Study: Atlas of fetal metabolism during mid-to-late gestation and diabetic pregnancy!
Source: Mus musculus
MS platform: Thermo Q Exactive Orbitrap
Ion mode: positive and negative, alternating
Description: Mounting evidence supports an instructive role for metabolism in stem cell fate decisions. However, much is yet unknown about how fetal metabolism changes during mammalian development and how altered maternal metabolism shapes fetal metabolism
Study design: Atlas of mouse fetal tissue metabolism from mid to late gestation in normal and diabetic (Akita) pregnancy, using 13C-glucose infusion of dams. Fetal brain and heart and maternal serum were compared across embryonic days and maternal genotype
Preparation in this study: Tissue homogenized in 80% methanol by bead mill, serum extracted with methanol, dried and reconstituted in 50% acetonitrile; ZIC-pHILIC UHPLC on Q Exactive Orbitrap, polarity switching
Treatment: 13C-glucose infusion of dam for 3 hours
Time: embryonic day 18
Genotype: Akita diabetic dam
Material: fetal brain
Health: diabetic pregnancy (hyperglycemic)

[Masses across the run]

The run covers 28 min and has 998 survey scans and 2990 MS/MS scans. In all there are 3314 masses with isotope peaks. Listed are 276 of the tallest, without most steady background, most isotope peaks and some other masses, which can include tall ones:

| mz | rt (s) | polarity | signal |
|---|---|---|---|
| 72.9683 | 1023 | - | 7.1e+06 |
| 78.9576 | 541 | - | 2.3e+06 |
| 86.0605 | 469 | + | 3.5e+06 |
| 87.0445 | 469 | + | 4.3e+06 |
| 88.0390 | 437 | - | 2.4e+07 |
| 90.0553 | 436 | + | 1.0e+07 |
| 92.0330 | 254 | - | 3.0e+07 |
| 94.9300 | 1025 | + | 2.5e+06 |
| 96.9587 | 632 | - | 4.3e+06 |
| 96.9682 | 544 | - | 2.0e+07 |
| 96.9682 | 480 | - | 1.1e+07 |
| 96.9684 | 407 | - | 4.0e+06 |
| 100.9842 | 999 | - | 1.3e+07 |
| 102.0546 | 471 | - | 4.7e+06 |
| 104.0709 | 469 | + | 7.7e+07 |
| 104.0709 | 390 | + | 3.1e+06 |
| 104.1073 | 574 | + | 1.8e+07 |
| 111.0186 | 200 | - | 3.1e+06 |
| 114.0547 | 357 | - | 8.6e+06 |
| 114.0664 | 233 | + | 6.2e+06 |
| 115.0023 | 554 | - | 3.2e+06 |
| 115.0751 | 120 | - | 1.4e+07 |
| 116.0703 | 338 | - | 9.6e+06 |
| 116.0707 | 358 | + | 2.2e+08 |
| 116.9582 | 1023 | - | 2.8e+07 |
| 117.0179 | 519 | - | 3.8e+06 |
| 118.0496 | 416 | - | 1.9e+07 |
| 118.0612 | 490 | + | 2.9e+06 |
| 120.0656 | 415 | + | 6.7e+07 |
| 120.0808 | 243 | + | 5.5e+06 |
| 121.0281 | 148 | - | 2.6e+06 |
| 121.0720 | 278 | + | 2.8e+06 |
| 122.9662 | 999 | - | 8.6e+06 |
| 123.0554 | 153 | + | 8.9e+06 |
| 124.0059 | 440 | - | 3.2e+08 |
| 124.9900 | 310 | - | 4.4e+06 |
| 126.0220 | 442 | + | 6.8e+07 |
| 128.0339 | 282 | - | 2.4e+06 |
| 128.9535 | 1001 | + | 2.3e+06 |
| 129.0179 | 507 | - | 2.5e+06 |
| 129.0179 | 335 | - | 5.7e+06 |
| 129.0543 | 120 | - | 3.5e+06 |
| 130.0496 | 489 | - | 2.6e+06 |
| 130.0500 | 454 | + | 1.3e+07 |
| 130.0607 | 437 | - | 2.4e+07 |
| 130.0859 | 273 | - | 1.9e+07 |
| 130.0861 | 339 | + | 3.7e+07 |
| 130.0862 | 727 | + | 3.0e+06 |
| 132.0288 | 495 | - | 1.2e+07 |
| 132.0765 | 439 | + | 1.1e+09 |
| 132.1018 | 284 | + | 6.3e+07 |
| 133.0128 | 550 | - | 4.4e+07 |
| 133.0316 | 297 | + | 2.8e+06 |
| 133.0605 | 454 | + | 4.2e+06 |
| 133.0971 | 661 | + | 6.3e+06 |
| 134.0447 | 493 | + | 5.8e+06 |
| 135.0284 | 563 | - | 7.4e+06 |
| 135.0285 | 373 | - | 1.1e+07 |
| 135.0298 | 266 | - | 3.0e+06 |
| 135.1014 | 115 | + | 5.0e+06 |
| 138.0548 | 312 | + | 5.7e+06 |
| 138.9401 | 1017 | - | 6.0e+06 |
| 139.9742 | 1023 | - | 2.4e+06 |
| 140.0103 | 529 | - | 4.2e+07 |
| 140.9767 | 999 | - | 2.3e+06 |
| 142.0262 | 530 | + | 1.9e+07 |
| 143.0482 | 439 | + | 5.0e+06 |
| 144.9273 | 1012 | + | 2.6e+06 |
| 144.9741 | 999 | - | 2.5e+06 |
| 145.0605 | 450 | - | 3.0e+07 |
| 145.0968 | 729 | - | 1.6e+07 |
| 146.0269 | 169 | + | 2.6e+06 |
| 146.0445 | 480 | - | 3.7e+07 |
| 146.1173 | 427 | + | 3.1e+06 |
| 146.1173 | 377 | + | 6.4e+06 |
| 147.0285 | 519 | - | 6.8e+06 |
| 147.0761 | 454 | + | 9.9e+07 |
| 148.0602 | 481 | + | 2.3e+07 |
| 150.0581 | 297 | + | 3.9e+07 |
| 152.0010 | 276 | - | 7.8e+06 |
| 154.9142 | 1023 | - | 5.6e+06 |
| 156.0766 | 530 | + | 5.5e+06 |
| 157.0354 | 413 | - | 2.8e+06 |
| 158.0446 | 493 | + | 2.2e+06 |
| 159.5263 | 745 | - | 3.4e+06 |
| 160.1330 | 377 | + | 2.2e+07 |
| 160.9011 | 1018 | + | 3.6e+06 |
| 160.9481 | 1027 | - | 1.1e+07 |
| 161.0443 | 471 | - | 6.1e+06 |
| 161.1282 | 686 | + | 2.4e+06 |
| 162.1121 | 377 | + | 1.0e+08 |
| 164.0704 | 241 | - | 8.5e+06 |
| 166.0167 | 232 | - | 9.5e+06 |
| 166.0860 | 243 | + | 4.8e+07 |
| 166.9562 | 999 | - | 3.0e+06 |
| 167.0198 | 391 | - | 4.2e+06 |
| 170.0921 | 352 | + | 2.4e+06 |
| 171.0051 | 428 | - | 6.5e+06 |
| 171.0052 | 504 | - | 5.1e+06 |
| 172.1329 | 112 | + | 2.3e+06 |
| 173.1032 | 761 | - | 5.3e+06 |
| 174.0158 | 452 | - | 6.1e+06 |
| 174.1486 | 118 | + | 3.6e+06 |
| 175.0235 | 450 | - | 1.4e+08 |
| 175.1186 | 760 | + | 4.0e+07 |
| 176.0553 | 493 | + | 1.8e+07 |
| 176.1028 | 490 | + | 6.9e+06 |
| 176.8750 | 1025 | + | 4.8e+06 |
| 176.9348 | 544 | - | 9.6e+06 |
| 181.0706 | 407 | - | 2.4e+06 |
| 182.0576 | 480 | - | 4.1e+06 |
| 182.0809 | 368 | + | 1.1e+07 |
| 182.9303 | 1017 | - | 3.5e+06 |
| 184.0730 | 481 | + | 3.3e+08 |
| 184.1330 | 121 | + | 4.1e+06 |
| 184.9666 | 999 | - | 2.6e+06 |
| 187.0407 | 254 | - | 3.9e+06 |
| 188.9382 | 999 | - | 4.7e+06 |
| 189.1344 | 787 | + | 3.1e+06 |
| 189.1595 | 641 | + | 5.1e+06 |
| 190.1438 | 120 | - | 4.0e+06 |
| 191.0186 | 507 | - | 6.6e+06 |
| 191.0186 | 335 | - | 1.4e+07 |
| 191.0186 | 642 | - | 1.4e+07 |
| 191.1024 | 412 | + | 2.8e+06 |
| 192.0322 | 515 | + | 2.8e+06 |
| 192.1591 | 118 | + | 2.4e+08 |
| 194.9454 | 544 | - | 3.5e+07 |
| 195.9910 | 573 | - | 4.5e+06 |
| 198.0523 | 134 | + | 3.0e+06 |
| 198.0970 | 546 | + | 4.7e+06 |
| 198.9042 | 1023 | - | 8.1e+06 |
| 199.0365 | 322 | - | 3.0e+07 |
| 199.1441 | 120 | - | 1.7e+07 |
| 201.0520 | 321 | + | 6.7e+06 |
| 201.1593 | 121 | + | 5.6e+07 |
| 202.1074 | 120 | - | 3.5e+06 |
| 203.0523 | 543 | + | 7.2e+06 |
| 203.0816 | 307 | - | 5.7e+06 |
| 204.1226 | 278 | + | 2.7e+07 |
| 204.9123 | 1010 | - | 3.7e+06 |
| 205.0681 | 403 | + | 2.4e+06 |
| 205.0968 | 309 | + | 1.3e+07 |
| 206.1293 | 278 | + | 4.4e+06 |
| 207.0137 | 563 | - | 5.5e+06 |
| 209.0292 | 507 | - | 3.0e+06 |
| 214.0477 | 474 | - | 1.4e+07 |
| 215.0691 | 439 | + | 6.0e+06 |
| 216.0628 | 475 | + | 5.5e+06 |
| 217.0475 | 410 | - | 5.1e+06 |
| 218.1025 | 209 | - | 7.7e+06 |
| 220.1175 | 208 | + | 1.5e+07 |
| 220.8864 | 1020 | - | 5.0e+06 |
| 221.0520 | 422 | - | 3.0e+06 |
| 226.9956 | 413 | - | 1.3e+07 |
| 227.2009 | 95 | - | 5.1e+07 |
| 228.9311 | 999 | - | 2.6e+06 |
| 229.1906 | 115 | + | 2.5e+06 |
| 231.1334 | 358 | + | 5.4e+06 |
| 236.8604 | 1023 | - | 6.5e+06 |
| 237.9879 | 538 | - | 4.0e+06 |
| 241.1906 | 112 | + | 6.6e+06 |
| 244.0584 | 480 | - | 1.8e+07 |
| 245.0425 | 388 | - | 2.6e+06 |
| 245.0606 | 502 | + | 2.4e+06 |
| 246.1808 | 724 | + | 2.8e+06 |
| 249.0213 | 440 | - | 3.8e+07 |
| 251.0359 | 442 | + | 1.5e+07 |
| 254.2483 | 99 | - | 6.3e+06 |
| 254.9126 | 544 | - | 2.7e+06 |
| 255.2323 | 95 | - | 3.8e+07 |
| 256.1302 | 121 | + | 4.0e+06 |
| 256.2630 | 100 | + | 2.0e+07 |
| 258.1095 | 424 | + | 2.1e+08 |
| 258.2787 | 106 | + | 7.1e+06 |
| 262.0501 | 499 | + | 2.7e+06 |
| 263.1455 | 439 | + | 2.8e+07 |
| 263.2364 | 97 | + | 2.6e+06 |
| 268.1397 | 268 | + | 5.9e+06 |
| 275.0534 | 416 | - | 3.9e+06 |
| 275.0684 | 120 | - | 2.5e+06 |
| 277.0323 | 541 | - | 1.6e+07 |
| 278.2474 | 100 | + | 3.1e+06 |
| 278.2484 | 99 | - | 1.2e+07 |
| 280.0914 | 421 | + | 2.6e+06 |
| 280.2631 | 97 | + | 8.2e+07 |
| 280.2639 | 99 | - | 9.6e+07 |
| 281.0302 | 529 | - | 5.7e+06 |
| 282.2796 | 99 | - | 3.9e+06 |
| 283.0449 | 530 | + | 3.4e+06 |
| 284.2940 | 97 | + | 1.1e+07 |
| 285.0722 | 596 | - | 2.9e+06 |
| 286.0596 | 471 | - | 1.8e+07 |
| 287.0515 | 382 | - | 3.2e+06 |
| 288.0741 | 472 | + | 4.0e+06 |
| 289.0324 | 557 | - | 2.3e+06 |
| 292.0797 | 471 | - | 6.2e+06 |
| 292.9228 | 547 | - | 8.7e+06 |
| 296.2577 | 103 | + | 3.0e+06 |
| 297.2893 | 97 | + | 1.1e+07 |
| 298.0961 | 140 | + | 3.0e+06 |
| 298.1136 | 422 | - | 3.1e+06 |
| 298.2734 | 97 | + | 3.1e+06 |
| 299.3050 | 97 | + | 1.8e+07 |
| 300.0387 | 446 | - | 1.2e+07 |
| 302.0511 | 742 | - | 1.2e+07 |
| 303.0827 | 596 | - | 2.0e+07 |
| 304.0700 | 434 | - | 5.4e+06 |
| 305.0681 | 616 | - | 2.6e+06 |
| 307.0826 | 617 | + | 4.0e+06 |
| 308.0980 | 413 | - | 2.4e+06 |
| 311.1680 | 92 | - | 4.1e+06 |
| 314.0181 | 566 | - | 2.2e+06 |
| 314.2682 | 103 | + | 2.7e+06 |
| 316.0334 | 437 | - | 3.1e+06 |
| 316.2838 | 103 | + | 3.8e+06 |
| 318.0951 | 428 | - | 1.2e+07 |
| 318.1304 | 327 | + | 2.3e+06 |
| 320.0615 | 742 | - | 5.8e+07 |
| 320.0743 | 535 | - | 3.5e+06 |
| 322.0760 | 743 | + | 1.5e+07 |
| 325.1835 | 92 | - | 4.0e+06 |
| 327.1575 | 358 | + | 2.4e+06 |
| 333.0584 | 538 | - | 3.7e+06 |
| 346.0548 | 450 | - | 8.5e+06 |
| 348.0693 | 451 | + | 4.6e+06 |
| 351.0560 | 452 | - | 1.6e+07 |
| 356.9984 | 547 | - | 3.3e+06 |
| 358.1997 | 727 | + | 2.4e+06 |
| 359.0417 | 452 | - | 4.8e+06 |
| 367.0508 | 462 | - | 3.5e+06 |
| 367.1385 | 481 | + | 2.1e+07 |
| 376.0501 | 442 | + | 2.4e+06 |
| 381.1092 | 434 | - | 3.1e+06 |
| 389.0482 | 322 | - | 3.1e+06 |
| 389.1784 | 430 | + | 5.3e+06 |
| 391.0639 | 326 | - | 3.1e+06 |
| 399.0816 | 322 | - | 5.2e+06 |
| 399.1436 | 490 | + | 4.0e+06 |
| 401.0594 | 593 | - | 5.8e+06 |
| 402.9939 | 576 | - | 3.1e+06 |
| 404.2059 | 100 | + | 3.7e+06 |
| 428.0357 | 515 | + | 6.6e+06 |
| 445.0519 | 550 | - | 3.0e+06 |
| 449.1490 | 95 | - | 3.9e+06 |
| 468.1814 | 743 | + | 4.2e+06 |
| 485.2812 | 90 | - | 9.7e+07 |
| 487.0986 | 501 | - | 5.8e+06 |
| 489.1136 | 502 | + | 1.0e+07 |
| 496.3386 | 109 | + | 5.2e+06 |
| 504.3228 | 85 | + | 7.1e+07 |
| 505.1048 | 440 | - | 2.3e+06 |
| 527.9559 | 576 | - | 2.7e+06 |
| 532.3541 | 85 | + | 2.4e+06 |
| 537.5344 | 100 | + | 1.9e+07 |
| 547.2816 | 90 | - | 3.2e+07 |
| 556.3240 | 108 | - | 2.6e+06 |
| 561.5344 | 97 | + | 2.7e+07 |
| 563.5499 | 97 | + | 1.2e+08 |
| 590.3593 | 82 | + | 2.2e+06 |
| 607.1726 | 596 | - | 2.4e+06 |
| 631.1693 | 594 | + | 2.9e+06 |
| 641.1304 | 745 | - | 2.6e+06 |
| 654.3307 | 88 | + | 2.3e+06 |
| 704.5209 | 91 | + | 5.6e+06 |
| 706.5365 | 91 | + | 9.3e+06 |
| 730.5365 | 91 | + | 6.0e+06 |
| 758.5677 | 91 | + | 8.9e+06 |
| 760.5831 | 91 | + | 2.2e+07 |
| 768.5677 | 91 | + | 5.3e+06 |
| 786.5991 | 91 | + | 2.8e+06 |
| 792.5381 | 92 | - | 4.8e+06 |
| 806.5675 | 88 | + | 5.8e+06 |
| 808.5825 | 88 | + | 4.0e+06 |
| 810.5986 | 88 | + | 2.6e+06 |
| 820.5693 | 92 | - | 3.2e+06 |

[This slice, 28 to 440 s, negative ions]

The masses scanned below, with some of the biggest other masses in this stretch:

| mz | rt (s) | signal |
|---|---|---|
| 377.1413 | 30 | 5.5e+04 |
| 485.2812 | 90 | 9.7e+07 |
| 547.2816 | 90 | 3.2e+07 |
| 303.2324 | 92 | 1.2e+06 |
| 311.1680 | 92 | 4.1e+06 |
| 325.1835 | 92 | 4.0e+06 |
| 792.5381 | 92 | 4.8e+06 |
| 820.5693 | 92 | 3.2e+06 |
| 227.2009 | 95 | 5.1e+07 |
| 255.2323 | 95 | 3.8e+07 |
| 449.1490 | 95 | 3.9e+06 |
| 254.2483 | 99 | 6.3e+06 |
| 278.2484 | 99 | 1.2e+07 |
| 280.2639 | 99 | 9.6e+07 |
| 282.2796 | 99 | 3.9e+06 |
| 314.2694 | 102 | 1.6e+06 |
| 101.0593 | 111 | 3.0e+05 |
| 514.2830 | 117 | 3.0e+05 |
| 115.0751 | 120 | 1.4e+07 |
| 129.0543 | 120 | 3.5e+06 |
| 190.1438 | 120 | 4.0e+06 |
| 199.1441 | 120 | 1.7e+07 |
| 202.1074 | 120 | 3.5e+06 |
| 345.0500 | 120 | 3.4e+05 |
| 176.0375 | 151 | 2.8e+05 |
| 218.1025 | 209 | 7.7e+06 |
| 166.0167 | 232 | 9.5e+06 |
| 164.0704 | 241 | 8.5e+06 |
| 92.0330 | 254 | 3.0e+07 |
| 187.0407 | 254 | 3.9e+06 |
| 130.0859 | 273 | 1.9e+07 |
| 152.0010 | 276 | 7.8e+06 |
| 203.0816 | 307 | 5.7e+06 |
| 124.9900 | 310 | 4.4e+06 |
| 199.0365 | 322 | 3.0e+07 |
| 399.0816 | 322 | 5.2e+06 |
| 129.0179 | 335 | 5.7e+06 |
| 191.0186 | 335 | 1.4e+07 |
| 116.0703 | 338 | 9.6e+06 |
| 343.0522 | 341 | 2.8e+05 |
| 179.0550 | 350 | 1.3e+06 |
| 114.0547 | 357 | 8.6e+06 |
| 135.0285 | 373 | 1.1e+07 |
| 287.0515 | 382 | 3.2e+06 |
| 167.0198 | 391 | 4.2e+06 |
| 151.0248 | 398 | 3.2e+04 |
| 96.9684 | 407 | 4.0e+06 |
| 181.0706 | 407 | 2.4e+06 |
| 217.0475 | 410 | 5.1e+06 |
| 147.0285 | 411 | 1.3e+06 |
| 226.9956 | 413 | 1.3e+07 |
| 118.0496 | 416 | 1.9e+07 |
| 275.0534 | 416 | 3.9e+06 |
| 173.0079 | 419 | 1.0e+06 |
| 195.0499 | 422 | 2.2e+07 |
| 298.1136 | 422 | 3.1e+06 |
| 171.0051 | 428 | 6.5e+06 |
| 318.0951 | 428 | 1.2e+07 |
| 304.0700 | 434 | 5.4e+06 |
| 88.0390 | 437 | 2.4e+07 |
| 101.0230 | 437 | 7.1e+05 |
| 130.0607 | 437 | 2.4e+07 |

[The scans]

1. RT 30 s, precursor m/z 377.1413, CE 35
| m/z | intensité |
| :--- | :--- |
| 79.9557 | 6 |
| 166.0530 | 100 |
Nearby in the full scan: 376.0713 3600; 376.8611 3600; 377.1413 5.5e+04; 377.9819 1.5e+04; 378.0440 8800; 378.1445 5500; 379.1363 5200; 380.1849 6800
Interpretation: Ranked ion formulas (unconfirmed): C12H29N2O7S2-, score 0.30; C23H22ClN2O-, score 0.13.

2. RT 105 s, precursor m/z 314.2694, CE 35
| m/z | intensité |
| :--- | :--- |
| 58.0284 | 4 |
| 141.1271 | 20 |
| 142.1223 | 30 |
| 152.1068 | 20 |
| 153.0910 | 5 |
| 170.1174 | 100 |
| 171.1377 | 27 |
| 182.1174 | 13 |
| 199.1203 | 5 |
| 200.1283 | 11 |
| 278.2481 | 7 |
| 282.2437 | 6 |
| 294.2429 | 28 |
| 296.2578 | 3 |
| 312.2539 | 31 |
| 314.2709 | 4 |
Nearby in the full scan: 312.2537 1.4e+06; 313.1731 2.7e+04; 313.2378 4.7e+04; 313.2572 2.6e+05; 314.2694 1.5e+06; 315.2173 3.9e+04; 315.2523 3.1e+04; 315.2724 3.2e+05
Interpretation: The ion is C18H36NO3-.

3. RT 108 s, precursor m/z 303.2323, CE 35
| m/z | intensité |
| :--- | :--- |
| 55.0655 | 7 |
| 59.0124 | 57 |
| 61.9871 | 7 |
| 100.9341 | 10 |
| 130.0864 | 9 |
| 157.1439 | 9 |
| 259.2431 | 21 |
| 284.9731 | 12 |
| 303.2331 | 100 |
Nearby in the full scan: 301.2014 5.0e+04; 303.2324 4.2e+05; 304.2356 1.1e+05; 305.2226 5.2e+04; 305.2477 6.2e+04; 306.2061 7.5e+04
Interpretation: The ion is C20H31O2-.

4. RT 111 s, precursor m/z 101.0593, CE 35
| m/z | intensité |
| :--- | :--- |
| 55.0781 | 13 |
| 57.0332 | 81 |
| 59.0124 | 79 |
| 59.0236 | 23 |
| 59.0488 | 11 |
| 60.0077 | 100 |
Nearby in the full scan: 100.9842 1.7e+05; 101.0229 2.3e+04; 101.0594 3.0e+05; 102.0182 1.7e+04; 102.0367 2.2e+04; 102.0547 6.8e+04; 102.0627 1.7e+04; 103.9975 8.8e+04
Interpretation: Losses from the precursor: C2H2O to 59.0488, C3H6 to 59.0124.

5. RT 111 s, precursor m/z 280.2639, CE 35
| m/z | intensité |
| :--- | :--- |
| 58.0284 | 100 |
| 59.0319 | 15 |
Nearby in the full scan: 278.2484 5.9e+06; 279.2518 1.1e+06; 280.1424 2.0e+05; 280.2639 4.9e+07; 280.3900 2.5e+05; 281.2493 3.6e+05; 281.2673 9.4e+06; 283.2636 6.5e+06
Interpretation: Tentative composition C18H34NO-.

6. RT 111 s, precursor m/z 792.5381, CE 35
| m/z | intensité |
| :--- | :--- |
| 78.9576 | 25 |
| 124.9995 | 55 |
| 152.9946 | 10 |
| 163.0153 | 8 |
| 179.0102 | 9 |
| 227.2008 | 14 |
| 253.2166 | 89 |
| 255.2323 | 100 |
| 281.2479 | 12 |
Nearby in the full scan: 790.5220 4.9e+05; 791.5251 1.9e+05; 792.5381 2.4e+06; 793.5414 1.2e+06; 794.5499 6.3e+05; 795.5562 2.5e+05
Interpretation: [M-H]- of C41H80NO11P; a weak lead is CCCCCCCCCCCCCCCC(=O)OCC(COP(=O)(O)OCCNC(=O)OCCOC)OC(=O)CCCCCCCCCCCCCCC or something close to it. (p = 0.51).
Assigned peaks:
m/z 227.2008 C14H27O2-
m/z 253.2166 C16H29O2-
m/z 255.2323 C16H31O2-
m/z 281.2479 C18H33O2-

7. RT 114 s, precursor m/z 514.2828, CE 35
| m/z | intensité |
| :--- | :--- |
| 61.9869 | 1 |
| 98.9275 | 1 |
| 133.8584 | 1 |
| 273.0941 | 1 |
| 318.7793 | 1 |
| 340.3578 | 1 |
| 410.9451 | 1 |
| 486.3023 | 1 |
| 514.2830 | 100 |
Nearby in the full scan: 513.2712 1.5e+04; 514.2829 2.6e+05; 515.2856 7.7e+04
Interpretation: Tentative composition C26H44NO7S-. This scan alone may not settle the call.

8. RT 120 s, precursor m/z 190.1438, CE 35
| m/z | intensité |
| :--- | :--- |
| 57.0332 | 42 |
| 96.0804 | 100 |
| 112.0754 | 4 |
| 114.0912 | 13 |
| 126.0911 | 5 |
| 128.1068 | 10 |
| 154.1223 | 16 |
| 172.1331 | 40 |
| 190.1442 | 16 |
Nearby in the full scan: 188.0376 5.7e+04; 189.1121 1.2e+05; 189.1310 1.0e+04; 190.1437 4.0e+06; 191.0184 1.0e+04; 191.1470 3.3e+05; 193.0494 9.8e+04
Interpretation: The ion is C9H20NO3-.

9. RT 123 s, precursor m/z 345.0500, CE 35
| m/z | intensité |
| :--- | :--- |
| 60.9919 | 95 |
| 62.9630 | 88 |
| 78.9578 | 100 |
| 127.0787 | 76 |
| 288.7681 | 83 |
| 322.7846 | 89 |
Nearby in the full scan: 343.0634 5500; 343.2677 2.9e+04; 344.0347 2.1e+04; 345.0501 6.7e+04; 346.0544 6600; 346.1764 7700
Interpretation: Reads as inorganic or metal-containing ion. (p = 0.65)

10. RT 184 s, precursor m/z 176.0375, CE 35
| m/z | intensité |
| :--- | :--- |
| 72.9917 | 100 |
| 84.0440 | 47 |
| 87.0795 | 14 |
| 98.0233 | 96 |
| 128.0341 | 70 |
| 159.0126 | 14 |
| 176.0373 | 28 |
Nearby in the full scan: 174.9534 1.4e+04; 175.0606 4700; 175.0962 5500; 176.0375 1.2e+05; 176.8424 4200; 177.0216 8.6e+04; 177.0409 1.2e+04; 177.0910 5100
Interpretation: The ion is C6H10NO3S-. This scan alone may not settle the call.

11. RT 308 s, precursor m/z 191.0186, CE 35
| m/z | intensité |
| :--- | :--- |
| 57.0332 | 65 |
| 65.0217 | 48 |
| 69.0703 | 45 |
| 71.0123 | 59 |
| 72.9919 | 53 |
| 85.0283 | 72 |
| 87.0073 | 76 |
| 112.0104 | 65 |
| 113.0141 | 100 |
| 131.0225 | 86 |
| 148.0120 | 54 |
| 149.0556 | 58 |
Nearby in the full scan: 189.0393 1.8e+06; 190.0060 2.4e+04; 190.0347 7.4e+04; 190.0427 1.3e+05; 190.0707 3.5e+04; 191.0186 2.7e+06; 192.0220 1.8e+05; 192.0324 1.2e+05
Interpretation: Tentative composition C6H7O7-. This scan alone may not settle the call. Much of the strong signal is not assigned to this ion.

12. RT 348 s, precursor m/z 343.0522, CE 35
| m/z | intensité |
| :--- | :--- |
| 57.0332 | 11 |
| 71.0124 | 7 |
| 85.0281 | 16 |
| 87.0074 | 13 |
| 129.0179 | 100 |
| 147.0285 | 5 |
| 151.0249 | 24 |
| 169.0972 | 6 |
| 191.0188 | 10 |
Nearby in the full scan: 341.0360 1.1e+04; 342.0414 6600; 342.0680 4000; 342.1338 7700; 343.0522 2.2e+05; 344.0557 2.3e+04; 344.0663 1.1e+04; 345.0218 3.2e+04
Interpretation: Ranked ion formulas (unconfirmed): C11H11N4O9-, score 0.56. Top candidate: [M-H]- of C11H12N4O9.

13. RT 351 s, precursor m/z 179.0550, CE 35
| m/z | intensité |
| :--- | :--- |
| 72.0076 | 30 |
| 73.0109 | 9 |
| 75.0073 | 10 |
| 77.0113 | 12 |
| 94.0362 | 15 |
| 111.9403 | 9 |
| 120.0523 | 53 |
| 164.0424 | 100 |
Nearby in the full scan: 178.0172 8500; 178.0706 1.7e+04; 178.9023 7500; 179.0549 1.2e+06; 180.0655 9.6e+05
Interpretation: The ion is C6H11O6-. This scan alone may not settle the call. Much of the strong signal is not assigned to this ion.

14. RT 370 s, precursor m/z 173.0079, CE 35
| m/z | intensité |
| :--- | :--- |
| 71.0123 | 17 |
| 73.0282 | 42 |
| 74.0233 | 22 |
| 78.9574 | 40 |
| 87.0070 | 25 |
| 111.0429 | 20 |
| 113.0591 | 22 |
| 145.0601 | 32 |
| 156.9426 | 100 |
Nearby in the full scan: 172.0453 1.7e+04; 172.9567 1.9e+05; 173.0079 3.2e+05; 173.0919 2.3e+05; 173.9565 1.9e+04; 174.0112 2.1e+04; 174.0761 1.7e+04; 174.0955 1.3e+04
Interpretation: The ion is C6H5O6-. This scan alone may not settle the call. Much of the strong signal is not assigned to this ion. The spectrum may be mixed.

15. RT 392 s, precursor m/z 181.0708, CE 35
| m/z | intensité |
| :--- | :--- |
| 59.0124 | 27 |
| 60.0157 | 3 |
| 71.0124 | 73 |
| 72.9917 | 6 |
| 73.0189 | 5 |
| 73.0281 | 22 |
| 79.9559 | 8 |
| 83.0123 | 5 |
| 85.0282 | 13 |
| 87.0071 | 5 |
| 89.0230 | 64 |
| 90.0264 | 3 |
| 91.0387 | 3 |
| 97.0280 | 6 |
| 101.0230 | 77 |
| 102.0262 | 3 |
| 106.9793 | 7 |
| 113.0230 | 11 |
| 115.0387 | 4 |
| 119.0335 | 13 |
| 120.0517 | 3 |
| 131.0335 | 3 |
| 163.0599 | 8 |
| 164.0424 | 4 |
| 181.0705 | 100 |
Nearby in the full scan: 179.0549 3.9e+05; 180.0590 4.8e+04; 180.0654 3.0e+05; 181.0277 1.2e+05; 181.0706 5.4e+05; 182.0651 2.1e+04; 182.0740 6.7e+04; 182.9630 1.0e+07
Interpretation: Tentative composition C6H13O6-. This spectrum alone may not be enough to confirm it.

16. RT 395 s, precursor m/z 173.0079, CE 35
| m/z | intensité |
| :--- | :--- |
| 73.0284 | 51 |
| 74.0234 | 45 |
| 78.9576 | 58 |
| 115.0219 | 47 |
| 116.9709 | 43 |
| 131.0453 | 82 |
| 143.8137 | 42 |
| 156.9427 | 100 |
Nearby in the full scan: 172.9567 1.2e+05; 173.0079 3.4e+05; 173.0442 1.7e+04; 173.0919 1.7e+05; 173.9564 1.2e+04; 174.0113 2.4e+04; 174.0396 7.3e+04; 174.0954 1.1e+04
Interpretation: The ion is C6H5O6-. This scan alone may not settle the call. Much of the strong signal is not assigned to this ion.

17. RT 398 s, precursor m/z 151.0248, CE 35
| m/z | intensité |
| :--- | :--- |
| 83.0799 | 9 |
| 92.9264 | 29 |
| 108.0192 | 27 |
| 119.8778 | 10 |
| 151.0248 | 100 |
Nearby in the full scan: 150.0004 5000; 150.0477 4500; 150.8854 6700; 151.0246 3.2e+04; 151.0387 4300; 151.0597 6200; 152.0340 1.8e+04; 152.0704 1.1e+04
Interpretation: Tentative composition C4H7O6-.

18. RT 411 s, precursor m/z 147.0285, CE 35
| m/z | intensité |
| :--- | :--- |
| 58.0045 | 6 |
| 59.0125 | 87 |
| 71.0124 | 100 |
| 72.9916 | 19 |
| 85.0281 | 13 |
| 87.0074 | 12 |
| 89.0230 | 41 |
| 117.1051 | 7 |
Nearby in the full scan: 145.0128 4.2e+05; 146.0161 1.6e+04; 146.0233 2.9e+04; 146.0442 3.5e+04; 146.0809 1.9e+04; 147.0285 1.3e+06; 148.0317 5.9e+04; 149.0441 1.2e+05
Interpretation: Tentative composition C5H7O5-.

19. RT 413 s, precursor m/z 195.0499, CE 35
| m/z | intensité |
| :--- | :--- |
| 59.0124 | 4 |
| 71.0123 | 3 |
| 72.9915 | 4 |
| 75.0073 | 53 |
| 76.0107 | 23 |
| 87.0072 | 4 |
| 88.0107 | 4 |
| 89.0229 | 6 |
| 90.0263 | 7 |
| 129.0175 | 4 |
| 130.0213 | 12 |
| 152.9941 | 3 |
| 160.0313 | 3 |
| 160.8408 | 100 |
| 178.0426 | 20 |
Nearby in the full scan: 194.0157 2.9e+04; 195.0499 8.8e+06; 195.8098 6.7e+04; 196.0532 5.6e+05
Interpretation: The ion is C6H11O7-. Much of the strong signal is not assigned to this ion.

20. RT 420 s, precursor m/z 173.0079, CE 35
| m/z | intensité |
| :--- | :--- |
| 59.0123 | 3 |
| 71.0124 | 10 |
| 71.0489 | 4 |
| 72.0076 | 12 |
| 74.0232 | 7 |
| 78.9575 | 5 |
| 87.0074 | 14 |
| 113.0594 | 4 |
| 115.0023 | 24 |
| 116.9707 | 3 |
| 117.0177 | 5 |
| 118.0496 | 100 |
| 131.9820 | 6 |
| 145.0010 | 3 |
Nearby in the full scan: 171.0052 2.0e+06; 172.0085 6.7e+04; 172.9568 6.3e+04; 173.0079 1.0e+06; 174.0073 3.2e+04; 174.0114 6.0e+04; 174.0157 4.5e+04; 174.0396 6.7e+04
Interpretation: The ion is C6H5O6-. This scan alone may not settle the call. Much of the strong signal is not assigned to this ion.

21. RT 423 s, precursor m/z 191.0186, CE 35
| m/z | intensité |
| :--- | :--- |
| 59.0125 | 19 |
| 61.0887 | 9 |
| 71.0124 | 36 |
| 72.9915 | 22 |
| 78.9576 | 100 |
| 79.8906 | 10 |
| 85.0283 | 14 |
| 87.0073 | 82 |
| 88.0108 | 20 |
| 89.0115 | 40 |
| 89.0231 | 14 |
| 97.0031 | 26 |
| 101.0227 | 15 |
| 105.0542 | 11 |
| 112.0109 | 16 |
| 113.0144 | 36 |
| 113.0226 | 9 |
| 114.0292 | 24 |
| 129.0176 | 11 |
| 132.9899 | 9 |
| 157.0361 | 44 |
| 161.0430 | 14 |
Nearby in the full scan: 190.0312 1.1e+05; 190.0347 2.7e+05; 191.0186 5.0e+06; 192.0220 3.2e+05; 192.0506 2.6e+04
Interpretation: The ion is C6H7O7-. This scan alone may not settle the call. Much of the strong signal is not assigned to this ion.

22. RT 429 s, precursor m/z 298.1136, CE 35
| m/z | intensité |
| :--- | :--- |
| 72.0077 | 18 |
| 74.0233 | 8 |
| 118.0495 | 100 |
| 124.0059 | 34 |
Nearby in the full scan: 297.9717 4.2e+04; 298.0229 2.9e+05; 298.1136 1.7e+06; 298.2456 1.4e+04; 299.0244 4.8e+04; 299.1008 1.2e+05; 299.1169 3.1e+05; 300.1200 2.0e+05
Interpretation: Tentative composition C10H20NO9-. Another ion of the same compound would help confirm this.

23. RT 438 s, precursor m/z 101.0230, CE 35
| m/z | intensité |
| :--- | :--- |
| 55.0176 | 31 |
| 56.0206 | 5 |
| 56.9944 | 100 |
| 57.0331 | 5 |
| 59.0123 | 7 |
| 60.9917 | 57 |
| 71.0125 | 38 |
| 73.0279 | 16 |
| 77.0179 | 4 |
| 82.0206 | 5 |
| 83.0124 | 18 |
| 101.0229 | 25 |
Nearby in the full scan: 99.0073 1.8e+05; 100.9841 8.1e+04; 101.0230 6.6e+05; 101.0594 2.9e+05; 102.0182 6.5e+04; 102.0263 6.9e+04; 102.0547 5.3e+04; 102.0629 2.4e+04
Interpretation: Losses from the precursor: H2O to 83.0124, CO to 73.0279, CH2O to 71.0125, CH2O2 to 55.0176.

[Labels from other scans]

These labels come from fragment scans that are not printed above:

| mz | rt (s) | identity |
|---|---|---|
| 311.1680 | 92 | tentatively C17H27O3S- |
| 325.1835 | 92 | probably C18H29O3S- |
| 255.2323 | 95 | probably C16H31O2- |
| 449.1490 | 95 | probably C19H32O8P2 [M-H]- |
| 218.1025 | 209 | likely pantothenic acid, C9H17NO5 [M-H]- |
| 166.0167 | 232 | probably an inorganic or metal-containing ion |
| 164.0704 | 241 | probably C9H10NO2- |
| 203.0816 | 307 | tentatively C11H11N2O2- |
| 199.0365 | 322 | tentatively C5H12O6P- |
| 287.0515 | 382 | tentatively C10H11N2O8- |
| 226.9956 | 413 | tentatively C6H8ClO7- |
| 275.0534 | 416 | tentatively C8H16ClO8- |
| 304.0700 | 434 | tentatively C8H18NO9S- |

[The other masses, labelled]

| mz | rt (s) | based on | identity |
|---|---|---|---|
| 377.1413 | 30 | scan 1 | unlabelled |
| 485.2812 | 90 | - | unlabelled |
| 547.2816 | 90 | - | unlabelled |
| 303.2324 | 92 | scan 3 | probably C20H31O2- |
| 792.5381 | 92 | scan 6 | tentatively CCCCCCCCCCCCCCCC(=O)OCC(COP(=O)(O)OCCNC(=O)OCCOC)OC(=O)CCCCCCCCCCCCCCC or an isomer, C41H80NO11P [M-H]- |
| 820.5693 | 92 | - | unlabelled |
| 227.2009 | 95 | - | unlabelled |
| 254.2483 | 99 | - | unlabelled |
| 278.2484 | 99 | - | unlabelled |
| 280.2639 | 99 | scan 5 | tentatively C18H34NO- |
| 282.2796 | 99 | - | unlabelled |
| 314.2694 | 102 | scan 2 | probably C18H36NO3- |
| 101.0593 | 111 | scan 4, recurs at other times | unlabelled (perhaps background, or a peak's tail) |
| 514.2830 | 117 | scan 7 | tentatively C26H44NO7S- |
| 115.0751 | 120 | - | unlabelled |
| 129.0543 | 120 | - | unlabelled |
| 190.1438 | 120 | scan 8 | probably C9H20NO3- |
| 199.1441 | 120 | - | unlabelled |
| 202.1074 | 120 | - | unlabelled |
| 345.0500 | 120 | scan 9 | probably an inorganic or metal-containing ion |
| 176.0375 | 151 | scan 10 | probably C6H10NO3S- |
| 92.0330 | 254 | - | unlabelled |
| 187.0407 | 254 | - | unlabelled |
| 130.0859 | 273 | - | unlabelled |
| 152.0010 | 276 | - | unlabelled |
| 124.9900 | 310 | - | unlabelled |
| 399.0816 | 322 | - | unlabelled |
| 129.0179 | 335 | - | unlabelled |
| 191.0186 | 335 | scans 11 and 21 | tentatively C6H7O7- (the spectrum may be mixed) |
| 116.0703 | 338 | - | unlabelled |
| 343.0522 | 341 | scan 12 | unlabelled |
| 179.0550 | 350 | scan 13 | probably C6H11O6- (the spectrum may be mixed) |
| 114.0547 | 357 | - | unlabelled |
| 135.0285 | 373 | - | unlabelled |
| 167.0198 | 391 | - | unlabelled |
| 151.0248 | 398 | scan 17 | tentatively C4H7O6- |
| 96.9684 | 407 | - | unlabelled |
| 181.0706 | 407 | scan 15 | tentatively C6H13O6- |
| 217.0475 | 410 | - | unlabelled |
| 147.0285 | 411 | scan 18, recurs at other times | tentatively C5H7O5- (perhaps background, or a peak's tail) |
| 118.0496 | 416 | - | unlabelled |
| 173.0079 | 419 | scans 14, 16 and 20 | probably C6H5O6- (the spectrum may be mixed) |
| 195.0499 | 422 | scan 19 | probably C6H11O7- (the spectrum may be mixed) |
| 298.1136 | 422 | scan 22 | tentatively C10H20NO9- |
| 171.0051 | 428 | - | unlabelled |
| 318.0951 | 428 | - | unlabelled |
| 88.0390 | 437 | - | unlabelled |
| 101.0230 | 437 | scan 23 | unlabelled |
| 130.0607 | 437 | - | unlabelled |